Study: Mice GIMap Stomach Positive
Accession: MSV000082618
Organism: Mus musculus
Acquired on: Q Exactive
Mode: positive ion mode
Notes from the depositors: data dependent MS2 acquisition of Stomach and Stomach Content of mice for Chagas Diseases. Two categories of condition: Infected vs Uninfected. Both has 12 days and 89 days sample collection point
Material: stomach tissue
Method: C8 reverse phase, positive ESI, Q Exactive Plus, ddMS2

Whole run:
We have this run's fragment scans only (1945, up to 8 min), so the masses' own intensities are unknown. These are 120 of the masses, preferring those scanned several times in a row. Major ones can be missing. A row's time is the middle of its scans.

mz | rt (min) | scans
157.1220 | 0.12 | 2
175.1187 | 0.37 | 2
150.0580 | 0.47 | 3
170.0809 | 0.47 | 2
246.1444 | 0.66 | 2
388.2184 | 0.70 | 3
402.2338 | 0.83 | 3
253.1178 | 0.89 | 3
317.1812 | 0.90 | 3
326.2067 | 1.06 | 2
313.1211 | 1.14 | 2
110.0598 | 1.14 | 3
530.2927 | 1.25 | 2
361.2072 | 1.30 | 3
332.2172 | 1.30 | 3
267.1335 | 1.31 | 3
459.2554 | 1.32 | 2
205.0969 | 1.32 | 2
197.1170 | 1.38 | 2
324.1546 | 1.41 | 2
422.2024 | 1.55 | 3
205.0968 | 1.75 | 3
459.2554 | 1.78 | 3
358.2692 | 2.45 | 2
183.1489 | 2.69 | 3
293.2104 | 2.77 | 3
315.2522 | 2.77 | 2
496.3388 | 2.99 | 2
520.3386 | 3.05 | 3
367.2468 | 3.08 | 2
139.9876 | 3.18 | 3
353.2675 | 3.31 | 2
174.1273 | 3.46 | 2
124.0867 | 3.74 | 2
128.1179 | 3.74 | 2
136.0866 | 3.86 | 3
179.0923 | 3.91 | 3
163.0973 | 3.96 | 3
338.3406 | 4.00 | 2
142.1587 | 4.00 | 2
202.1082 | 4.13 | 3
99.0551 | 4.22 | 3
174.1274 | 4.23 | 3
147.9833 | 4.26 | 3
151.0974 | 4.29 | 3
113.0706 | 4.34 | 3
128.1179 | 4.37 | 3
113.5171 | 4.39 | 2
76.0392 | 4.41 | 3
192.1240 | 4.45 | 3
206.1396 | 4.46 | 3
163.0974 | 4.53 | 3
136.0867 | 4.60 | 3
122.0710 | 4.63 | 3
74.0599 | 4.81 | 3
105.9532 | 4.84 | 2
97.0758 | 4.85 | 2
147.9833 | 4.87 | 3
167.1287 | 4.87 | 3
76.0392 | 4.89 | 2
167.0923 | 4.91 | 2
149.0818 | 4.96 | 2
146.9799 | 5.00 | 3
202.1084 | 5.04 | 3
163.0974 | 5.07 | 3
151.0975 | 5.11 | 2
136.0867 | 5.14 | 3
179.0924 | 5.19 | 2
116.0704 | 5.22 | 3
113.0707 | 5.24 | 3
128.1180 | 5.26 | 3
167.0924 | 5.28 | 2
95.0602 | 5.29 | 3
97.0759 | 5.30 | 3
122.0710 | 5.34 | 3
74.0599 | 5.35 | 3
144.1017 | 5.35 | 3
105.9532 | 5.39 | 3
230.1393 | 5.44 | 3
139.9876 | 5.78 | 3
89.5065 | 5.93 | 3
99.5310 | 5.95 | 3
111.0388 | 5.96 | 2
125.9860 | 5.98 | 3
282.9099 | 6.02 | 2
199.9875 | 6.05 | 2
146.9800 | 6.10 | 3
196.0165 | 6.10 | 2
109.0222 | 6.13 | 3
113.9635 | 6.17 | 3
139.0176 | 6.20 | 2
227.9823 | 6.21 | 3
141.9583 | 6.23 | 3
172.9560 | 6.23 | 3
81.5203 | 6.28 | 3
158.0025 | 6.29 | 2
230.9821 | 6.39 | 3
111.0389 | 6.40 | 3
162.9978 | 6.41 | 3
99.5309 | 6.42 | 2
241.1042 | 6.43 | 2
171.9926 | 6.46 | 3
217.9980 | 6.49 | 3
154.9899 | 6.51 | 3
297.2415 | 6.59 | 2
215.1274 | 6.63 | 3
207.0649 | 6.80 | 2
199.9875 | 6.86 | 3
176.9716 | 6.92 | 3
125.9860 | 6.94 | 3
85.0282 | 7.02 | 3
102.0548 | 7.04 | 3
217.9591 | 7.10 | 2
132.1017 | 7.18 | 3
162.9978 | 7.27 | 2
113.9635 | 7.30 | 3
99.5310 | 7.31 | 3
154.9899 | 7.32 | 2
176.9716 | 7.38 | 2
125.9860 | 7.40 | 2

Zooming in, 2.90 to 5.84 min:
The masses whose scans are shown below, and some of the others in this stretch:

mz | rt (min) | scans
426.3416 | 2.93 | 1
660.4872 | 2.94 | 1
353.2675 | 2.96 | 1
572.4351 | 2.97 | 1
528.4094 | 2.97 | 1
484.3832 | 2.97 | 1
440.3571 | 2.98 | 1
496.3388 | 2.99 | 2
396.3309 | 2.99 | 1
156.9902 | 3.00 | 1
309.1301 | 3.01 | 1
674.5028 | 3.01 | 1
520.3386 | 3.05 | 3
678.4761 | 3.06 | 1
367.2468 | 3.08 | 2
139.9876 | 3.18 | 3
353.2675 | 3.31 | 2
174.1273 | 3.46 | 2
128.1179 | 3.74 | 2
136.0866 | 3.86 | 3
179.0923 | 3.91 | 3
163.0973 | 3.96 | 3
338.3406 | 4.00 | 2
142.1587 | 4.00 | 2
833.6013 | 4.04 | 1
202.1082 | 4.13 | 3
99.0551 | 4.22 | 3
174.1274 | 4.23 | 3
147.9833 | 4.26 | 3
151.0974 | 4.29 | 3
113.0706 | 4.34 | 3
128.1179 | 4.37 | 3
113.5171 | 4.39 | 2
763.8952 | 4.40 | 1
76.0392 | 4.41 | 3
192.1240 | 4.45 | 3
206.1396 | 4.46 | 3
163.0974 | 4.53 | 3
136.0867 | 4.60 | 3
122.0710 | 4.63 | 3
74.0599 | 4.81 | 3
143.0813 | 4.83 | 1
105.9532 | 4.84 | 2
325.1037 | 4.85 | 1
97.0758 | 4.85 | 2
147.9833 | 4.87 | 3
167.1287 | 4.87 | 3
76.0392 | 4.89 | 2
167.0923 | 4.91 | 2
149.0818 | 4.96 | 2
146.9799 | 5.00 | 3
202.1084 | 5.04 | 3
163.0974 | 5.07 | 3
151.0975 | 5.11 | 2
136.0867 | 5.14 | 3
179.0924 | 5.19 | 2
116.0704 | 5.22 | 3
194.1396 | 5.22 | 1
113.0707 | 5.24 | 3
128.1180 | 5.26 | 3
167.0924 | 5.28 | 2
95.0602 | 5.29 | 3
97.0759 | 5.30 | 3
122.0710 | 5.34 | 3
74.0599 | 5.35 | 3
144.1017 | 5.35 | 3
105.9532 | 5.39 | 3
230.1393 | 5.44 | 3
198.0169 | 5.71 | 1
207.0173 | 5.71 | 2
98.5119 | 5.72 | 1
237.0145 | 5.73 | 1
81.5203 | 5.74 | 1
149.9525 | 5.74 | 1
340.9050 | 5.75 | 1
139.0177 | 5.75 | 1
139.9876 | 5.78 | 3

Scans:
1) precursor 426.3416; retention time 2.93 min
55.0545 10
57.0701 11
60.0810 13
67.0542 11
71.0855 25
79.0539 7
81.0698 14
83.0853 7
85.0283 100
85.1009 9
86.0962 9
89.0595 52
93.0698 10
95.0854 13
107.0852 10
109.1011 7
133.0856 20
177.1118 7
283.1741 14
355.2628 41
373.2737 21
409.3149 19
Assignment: Tentatively CCCCCCCCCOCCOCCOCCOCCOCCOCCO (C21H44O7, [M+NH4]+). This scan alone may not settle the call. (p = 0.60).
Assigned peaks:
- 409.3149: C21H45O7+
- 283.1741: C12H27O7+
- 177.1118: C8H17O4+
- 133.0856: C6H13O3+
- 109.1011: C8H13+
- 107.0852: C8H11+
- 95.0854: C7H11+
- 93.0698: C7H9+
- 89.0595: C4H9O2+
- 85.1009: C6H13+
- 85.0283: C4H5O2+
- 83.0853: C6H11+
- 81.0698: C6H9+
- 79.0539: C6H7+
- 71.0855: C5H11+
- 67.0542: C5H7+
- 57.0701: C4H9+
- 55.0545: C4H7+
Possible structures for C21H44O7 [M+NH4]+ (probability):
- CCCCCCCCCOCCOCCOCCOCCOCCOCCO, p=60%
- not listed, p=40%

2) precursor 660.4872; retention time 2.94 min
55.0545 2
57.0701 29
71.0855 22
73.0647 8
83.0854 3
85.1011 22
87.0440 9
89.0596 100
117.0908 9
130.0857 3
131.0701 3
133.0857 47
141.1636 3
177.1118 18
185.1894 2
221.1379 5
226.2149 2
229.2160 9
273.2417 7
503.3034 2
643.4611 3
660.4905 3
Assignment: [M+NH4]+ of C32H66O12; a weak lead is CCCCCCCCCCOCCOCCOCCOCCOCCOCCOCCOCCOCCOCCOCCO or something close to it. (p = 0.60).
Assigned peaks:
- 660.4905: C32H70NO12+ precursor
- 273.2417: C16H33O3+
- 229.2160: C14H29O2+
- 221.1379: C10H21O5+
- 177.1118: C8H17O4+
- 133.0857: C6H13O3+
- 117.0908: C6H13O2+
- 89.0596: C4H9O2+
- 87.0440: C4H7O2+
- 85.1011: C6H13+
- 73.0647: C4H9O+
- 71.0855: C5H11+
- 57.0701: C4H9+

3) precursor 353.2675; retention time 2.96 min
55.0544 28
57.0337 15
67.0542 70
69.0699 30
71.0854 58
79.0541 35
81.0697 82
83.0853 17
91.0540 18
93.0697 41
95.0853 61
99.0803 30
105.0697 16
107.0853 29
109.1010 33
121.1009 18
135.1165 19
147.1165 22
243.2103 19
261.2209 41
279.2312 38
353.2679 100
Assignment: Ion formula C21H37O4+; adduct and structure open. (p = 1.00).
Assigned peaks:
- 353.2679: C21H37O4+ precursor
- 279.2312: C18H31O2+
- 261.2209: C18H29O+
- 243.2103: C18H27+
- 147.1165: C11H15+
- 135.1165: C10H15+
- 121.1009: C9H13+
- 109.1010: C8H13+
- 107.0853: C8H11+
- 105.0697: C8H9+
- 99.0803: C6H11O+
- 95.0853: C7H11+
- 93.0697: C7H9+
- 91.0540: C7H7+
- 83.0853: C6H11+
- 81.0697: C6H9+
- 79.0541: C6H7+
- 71.0854: C5H11+
- 69.0699: C5H9+
- 67.0542: C5H7+
- 57.0337: C3H5O+
- 55.0544: C4H7+

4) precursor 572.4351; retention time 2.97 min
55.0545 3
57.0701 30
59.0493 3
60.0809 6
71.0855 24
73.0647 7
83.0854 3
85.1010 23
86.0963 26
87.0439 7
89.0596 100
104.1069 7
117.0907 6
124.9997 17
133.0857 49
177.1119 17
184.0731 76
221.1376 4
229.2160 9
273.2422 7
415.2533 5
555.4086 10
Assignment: Mass differences fit NH3 to 555.4086. Fragments with one fitting formula: 133.0857 C6H13O3+, 117.0907 C6H13O2+, 104.1069 C5H14NO+, 89.0596 C4H9O2+, 87.0439 C4H7O2+, 86.0963 C5H12N+, 85.1010 C6H13+, 73.0647 C4H9O+, 71.0855 C5H11+, 60.0809 C3H10N+, 57.0701 C4H9+. Formula: undetermined. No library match.

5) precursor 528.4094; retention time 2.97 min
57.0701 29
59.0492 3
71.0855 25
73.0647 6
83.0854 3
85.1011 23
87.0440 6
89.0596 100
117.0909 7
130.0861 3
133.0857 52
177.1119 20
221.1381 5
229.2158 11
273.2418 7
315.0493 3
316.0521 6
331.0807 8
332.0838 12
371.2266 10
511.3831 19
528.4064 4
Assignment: Likely CCCCCCCCCCOCCOCCOCCOCCOCCOCCOCCOCCO or a close isomer (C26H54O9, [M+NH4]+). (p = 0.70).
Assigned peaks:
- 528.4064: C26H58NO9+ precursor
- 511.3831: C26H55O9+
- 371.2266: C16H35O9+
- 273.2418: C16H33O3+
- 229.2158: C14H29O2+
- 221.1381: C10H21O5+
- 177.1119: C8H17O4+
- 133.0857: C6H13O3+
- 117.0909: C6H13O2+
- 89.0596: C4H9O2+
- 87.0440: C4H7O2+
- 85.1011: C6H13+
- 73.0647: C4H9O+
- 71.0855: C5H11+
- 57.0701: C4H9+

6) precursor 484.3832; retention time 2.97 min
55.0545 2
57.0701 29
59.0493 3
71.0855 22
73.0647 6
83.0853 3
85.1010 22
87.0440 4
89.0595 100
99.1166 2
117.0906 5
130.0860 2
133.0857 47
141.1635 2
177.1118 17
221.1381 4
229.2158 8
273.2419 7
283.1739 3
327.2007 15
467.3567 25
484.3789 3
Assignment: [M+NH4]+ of C24H50O8; a weak lead is CCCCCCCCCCOCCOCCOCCOCCOCCOCCOCCO or something close to it. (p = 0.68).
Assigned peaks:
- 484.3789: C24H54NO8+ precursor
- 467.3567: C24H51O8+
- 327.2007: C14H31O8+
- 229.2158: C14H29O2+
- 221.1381: C10H21O5+
- 177.1118: C8H17O4+
- 133.0857: C6H13O3+
- 117.0906: C6H13O2+
- 89.0595: C4H9O2+
- 87.0440: C4H7O2+
- 85.1010: C6H13+
- 73.0647: C4H9O+
- 71.0855: C5H11+
- 57.0701: C4H9+

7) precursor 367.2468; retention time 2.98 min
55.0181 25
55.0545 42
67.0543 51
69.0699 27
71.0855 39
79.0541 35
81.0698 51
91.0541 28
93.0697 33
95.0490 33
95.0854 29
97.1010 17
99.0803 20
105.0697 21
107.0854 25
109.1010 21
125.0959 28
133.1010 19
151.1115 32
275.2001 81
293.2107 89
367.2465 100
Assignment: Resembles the [M+H-H2O]+ spectrum of FA 18:2;O3 (m/z 311.2217); the precursor differs by +C3H4O. That gives C21H35O5+. The scaffold is a hypothesis.
Assigned peaks:
- 367.2465: C21H35O5+ precursor
- 293.2107: C18H29O3+
- 275.2001: C18H27O2+
- 151.1115: C10H15O+
- 133.1010: C10H13+
- 125.0959: C8H13O+
- 109.1010: C8H13+
- 107.0854: C8H11+
- 105.0697: C8H9+
- 97.1010: C7H13+
- 95.0854: C7H11+
- 95.0490: C6H7O+
- 93.0697: C7H9+
- 91.0541: C7H7+
- 81.0698: C6H9+
- 79.0541: C6H7+
- 69.0699: C5H9+
- 67.0543: C5H7+
- 55.0545: C4H7+

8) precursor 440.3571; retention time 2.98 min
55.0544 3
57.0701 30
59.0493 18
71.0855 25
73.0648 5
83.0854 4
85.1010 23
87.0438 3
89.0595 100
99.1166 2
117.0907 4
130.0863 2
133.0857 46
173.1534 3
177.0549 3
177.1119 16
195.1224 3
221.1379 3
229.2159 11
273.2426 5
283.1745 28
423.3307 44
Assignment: [M+NH4]+ of C22H46O7; a weak lead is CCCCCCCCCCOCCOCCOCCOCCOCCOCCO or something close to it. (p = 0.63). Likely class: Organooxygen compounds.
Assigned peaks:
- 423.3307: C22H47O7+
- 283.1745: C12H27O7+
- 229.2159: C14H29O2+
- 177.1119: C8H17O4+
- 133.0857: C6H13O3+
- 117.0907: C6H13O2+
- 89.0595: C4H9O2+
- 85.1010: C6H13+
- 73.0648: C4H9O+
- 71.0855: C5H11+
- 59.0493: C3H7O+
- 57.0701: C4H9+

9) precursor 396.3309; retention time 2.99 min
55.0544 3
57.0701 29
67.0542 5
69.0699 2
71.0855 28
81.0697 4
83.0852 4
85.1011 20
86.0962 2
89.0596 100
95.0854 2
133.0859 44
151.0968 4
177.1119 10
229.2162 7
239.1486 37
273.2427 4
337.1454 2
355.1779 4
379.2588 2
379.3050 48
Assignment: [M+NH4]+ of C20H42O6; a weak lead is 2-[2-[2-[2-(2-decoxyethoxy)ethoxy]ethoxy]ethoxy]ethanol, CCCCCCCCCCOCCOCCOCCOCCOCCO or something close to it. (p = 0.52). Likely class: Organooxygen compounds.
Assigned peaks:
- 379.3050: C20H43O6+
- 239.1486: C10H23O6+
- 177.1119: C8H17O4+
- 151.0968: C6H15O4+
- 133.0859: C6H13O3+
- 89.0596: C4H9O2+
- 85.1011: C6H13+
- 81.0697: C6H9+
- 71.0855: C5H11+
- 67.0542: C5H7+
- 57.0701: C4H9+

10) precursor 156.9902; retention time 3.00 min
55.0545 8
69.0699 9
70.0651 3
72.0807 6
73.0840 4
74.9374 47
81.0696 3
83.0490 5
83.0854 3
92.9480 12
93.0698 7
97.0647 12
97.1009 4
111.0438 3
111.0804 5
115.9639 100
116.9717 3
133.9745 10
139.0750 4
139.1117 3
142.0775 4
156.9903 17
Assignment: Likely inorganic or metal-containing ion. (p = 0.80)

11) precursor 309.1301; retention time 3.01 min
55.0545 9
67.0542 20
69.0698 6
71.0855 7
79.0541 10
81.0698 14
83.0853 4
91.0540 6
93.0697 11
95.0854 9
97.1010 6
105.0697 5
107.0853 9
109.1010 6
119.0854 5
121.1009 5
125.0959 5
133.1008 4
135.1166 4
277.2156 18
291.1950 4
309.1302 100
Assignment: C14H22NaO6+; most likely C14H22O6 as [M+Na]+. No structure assigned. This ion alone may not settle the call. (p = 0.72).
Assigned peaks:
- 309.1302: C14H22NaO6+ precursor
- 135.1166: C10H15+
- 133.1008: C10H13+
- 125.0959: C8H13O+
- 121.1009: C9H13+
- 119.0854: C9H11+
- 109.1010: C8H13+
- 107.0853: C8H11+
- 105.0697: C8H9+
- 97.1010: C7H13+
- 95.0854: C7H11+
- 93.0697: C7H9+
- 91.0540: C7H7+
- 83.0853: C6H11+
- 81.0698: C6H9+
- 79.0541: C6H7+
- 71.0855: C5H11+
- 69.0698: C5H9+
- 67.0542: C5H7+
- 55.0545: C4H7+

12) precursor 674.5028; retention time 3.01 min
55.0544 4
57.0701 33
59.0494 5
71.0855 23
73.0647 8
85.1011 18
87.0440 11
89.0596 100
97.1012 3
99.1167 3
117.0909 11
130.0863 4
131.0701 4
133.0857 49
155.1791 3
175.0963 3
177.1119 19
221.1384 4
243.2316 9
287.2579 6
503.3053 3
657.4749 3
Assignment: [M+NH4]+ of C33H68O12; a weak lead is CCCCCCCCCCCOCCOCCOCCOCCOCCOCCOCCOCCOCCOCCOCCO or something close to it. (p = 0.65).
Assigned peaks:
- 287.2579: C17H35O3+
- 243.2316: C15H31O2+
- 221.1384: C10H21O5+
- 177.1119: C8H17O4+
- 133.0857: C6H13O3+
- 117.0909: C6H13O2+
- 89.0596: C4H9O2+
- 87.0440: C4H7O2+
- 85.1011: C6H13+
- 73.0647: C4H9O+
- 71.0855: C5H11+
- 59.0494: C3H7O+
- 57.0701: C4H9+

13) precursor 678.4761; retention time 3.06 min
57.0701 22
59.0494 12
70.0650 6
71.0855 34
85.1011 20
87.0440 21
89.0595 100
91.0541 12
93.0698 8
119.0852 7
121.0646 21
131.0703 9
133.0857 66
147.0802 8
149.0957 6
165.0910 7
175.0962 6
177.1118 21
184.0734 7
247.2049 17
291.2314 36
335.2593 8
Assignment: Ion formula C35H68NO11+; adduct and structure open. (p = 0.99).
Assigned peaks:
- 291.2314: C19H31O2+
- 247.2049: C17H27O+
- 177.1118: C8H17O4+
- 175.0962: C8H15O4+
- 165.0910: C10H13O2+
- 149.0957: C10H13O+
- 147.0802: C10H11O+
- 133.0857: C6H13O3+
- 131.0703: C6H11O3+
- 121.0646: C8H9O+
- 119.0852: C9H11+
- 93.0698: C7H9+
- 91.0541: C7H7+
- 89.0595: C4H9O2+
- 87.0440: C4H7O2+
- 85.1011: C6H13+
- 71.0855: C5H11+
- 59.0494: C3H7O+
- 57.0701: C4H9+

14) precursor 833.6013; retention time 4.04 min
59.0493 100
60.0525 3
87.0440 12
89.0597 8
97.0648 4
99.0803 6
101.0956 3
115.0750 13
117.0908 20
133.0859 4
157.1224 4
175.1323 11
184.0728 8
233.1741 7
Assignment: Fragments with one fitting formula: 117.0908 C6H13O2+, 115.0750 C6H11O2+, 99.0803 C6H11O+, 89.0597 C4H9O2+, 87.0440 C4H7O2+, 59.0493 C3H7O+. Formula: undetermined. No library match.

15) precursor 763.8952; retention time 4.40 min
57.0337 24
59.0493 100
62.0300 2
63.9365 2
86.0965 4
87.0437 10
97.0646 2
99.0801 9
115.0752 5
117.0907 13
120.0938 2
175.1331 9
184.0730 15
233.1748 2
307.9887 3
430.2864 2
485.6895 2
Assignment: Fragments with one fitting formula: 117.0907 C6H13O2+, 99.0801 C6H11O+, 87.0437 C4H7O2+, 59.0493 C3H7O+, 57.0337 C3H5O+. Formula: undetermined. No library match.

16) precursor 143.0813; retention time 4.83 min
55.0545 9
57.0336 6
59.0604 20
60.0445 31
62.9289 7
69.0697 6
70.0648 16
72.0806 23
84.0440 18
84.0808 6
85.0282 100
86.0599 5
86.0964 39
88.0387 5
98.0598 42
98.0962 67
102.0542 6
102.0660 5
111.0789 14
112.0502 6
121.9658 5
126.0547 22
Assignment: Ion formula C6H11N2O2+; adduct and structure open. (p = 0.97).
Assigned peaks:
- 126.0547: C6H8NO2+
- 102.0542: C4H8NO2+
- 98.0598: C5H8NO+
- 88.0387: C3H6NO2+
- 86.0599: C4H8NO+
- 85.0282: C4H5O2+
- 84.0808: C5H10N+
- 84.0440: C4H6NO+
- 72.0806: C4H10N+
- 70.0648: C4H8N+
- 69.0697: C5H9+
- 60.0445: C2H6NO+
- 59.0604: C2H7N2+
- 57.0336: C3H5O+
- 55.0545: C4H7+

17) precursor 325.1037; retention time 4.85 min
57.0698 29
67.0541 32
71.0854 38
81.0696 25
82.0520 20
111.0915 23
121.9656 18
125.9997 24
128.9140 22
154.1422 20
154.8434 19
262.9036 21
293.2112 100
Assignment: Fragments with one fitting formula: 111.0915 C6H11N2+, 81.0696 C6H9+, 71.0854 C5H11+, 67.0541 C5H7+, 57.0698 C4H9+. Formula: undetermined. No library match.

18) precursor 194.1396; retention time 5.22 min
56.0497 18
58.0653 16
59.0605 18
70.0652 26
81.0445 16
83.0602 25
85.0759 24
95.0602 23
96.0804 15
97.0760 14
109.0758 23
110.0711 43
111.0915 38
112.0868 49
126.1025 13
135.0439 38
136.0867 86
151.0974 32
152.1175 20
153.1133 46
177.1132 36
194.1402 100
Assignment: Best ion formula, uncertain: C9H16N5+. (p = 0.83).
Assigned peaks:
- 194.1402: C9H16N5+ precursor
- 153.1133: C7H13N4+
- 152.1175: C8H14N3+
- 151.0974: C7H11N4+
- 136.0867: C7H10N3+
- 126.1025: C6H12N3+
- 112.0868: C5H10N3+
- 111.0915: C6H11N2+
- 110.0711: C5H8N3+
- 109.0758: C6H9N2+
- 97.0760: C5H9N2+
- 96.0804: C6H10N+
- 95.0602: C5H7N2+
- 85.0759: C4H9N2+
- 83.0602: C4H7N2+
- 81.0445: C4H5N2+
- 70.0652: C4H8N+
- 59.0605: C2H7N2+
- 58.0653: C3H8N+
- 56.0497: C3H6N+

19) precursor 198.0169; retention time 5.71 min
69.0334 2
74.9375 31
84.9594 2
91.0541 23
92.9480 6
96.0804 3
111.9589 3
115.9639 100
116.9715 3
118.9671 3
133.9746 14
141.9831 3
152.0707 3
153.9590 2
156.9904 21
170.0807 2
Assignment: Likely inorganic or metal-containing ion. (p = 0.80)

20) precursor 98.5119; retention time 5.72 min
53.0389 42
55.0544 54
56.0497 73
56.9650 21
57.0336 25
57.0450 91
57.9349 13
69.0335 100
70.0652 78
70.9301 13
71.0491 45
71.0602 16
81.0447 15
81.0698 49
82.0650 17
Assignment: Formula: undetermined. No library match.

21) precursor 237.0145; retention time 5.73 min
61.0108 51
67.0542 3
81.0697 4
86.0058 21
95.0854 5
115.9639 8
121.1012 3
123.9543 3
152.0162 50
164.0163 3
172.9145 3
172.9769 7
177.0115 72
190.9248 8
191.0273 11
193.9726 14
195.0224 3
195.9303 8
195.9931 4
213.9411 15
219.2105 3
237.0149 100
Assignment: Tentatively 2-(4,5-dihydro-1,3-thiazol-2-yl)-1,3-benzothiazol-6-ol, Oc1ccc2nc(C3=NCCS3)sc2c1 (C10H8N2OS2, [M+H]+). (p = 0.50).
Assigned peaks:
- 237.0149: C10H9N2OS2+ precursor
- 191.0273: C9H7N2OS+
- 177.0115: C8H5N2OS+
- 164.0163: C8H6NOS+
- 152.0162: C7H6NOS+
- 86.0058: C3H4NS+
- 61.0108: C2H5S+
Possible structures for C10H8N2OS2 [M+H]+ (probability):
- 2-(4,5-dihydro-1,3-thiazol-2-yl)-1,3-benzothiazol-6-ol, Oc1ccc2nc(C3=NCCS3)sc2c1, p=50%
- 2-(4,5-dihydro-1,3-thiazol-2-yl)-1,2-benzothiazol-3-one, O=c1c2ccccc2sn1C1=NCCS1, p=4%
- 2-(4,5-dihydro-1,3-thiazol-2-yl)-1,3-benzothiazol-4-ol, Oc1cccc2sc(C3=NCCS3)nc12, p=4%
- not listed, p=42%

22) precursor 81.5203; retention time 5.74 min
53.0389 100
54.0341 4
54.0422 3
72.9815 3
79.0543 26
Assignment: Formula: undetermined. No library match.

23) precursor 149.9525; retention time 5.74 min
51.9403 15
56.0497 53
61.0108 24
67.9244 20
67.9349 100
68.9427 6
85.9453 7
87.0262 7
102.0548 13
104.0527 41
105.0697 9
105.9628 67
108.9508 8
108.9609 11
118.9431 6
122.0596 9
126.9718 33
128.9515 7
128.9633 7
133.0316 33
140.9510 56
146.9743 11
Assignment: Likely inorganic or metal-containing ion. This scan alone may not settle the call. (p = 0.78)

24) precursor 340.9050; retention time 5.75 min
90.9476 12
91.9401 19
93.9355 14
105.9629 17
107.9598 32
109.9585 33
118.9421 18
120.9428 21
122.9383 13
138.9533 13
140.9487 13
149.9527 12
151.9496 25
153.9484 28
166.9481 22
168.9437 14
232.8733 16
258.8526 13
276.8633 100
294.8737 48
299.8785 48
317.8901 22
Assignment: Likely inorganic or metal-containing ion. (p = 0.80)

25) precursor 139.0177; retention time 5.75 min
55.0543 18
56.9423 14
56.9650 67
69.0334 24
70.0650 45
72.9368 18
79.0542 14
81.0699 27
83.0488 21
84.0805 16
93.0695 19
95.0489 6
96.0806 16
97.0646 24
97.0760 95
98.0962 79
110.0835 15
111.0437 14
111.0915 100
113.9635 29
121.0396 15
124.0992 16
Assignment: Likely inorganic or metal-containing ion. This scan alone may not settle the call. (p = 0.78)

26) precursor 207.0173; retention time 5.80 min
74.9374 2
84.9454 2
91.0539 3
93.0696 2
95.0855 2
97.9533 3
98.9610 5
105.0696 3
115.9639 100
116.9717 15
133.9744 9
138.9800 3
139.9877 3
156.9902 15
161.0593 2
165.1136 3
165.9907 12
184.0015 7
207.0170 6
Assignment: Likely inorganic or metal-containing ion. (p = 0.80)

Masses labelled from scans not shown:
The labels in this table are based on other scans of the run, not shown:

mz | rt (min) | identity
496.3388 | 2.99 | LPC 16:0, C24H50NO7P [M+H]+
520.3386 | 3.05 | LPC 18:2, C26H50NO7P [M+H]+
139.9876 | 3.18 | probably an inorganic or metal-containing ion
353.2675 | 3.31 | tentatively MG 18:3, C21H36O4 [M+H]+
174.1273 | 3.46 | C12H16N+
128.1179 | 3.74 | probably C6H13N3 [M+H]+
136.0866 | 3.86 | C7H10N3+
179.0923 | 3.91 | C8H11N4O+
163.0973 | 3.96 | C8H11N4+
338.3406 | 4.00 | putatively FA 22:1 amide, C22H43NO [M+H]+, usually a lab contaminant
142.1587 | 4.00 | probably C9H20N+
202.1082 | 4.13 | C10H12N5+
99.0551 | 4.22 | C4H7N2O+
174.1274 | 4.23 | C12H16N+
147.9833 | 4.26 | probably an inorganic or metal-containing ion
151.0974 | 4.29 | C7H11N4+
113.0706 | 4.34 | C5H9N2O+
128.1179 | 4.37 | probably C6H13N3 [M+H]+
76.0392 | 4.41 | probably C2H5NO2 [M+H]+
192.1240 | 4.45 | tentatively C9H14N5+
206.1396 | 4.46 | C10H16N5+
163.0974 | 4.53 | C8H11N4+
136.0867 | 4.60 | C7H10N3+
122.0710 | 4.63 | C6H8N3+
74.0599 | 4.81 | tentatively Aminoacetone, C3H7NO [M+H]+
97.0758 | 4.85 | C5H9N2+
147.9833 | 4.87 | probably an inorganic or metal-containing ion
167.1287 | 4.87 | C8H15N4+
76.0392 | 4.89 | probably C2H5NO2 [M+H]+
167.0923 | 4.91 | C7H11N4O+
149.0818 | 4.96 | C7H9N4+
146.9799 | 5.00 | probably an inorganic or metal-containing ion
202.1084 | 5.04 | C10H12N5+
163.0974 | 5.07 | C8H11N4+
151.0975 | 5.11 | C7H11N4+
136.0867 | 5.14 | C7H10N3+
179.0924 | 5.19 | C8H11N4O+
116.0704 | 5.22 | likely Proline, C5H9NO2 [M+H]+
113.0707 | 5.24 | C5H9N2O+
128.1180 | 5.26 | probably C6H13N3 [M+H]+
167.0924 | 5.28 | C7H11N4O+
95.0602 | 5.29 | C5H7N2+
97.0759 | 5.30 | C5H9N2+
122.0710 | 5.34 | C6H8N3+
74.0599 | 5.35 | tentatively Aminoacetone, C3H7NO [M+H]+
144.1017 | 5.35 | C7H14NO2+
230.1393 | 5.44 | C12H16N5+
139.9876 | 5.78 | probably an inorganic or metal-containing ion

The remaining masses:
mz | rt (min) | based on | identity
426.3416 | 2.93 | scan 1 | tentatively CCCCCCCCCOCCOCCOCCOCCOCCOCCO, C21H44O7 [M+NH4]+, usually a lab contaminant
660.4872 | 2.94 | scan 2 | tentatively CCCCCCCCCCOCCOCCOCCOCCOCCOCCOCCOCCOCCOCCOCCO or an isomer, C32H66O12 [M+NH4]+, usually a lab contaminant
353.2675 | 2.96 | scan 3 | C21H37O4+
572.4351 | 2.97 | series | probably an ethoxylated polymer, in a series with steps of C2H4O
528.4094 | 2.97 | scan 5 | likely CCCCCCCCCCOCCOCCOCCOCCOCCOCCOCCOCCO or an isomer, C26H54O9 [M+NH4]+, usually a lab contaminant
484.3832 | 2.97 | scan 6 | tentatively CCCCCCCCCCOCCOCCOCCOCCOCCOCCOCCO or an isomer, C24H50O8 [M+NH4]+, usually a lab contaminant
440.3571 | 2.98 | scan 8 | tentatively CCCCCCCCCCOCCOCCOCCOCCOCCOCCO or an isomer, C22H46O7 [M+NH4]+, usually a lab contaminant
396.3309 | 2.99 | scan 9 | tentatively 2-[2-[2-[2-(2-decoxyethoxy)ethoxy]ethoxy]ethoxy]ethanol or an isomer, C20H42O6 [M+NH4]+, usually a lab contaminant
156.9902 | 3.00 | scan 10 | probably an inorganic or metal-containing ion
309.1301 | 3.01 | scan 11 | probably C14H22O6 [M+Na]+
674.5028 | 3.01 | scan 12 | tentatively CCCCCCCCCCCOCCOCCOCCOCCOCCOCCOCCOCCOCCOCCOCCO or an isomer, C33H68O12 [M+NH4]+, usually a lab contaminant
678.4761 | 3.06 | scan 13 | C35H68NO11+
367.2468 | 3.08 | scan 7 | C21H35O5+
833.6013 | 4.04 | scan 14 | unlabelled
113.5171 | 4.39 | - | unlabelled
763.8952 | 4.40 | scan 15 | unlabelled
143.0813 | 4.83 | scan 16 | C6H11N2O2+
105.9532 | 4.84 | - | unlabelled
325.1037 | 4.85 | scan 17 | unlabelled
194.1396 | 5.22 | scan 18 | tentatively C9H16N5+
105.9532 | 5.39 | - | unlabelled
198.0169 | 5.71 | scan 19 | probably an inorganic or metal-containing ion
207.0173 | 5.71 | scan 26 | probably an inorganic or metal-containing ion
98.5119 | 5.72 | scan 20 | unlabelled
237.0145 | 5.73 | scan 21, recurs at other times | tentatively 2-(4,5-dihydro-1,3-thiazol-2-yl)-1,3-benzothiazol-6-ol, C10H8N2OS2 [M+H]+ (perhaps background, or a peak's tail)
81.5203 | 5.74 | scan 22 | unlabelled
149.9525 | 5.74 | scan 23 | probably an inorganic or metal-containing ion
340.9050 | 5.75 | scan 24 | probably an inorganic or metal-containing ion
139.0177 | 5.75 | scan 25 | probably an inorganic or metal-containing ion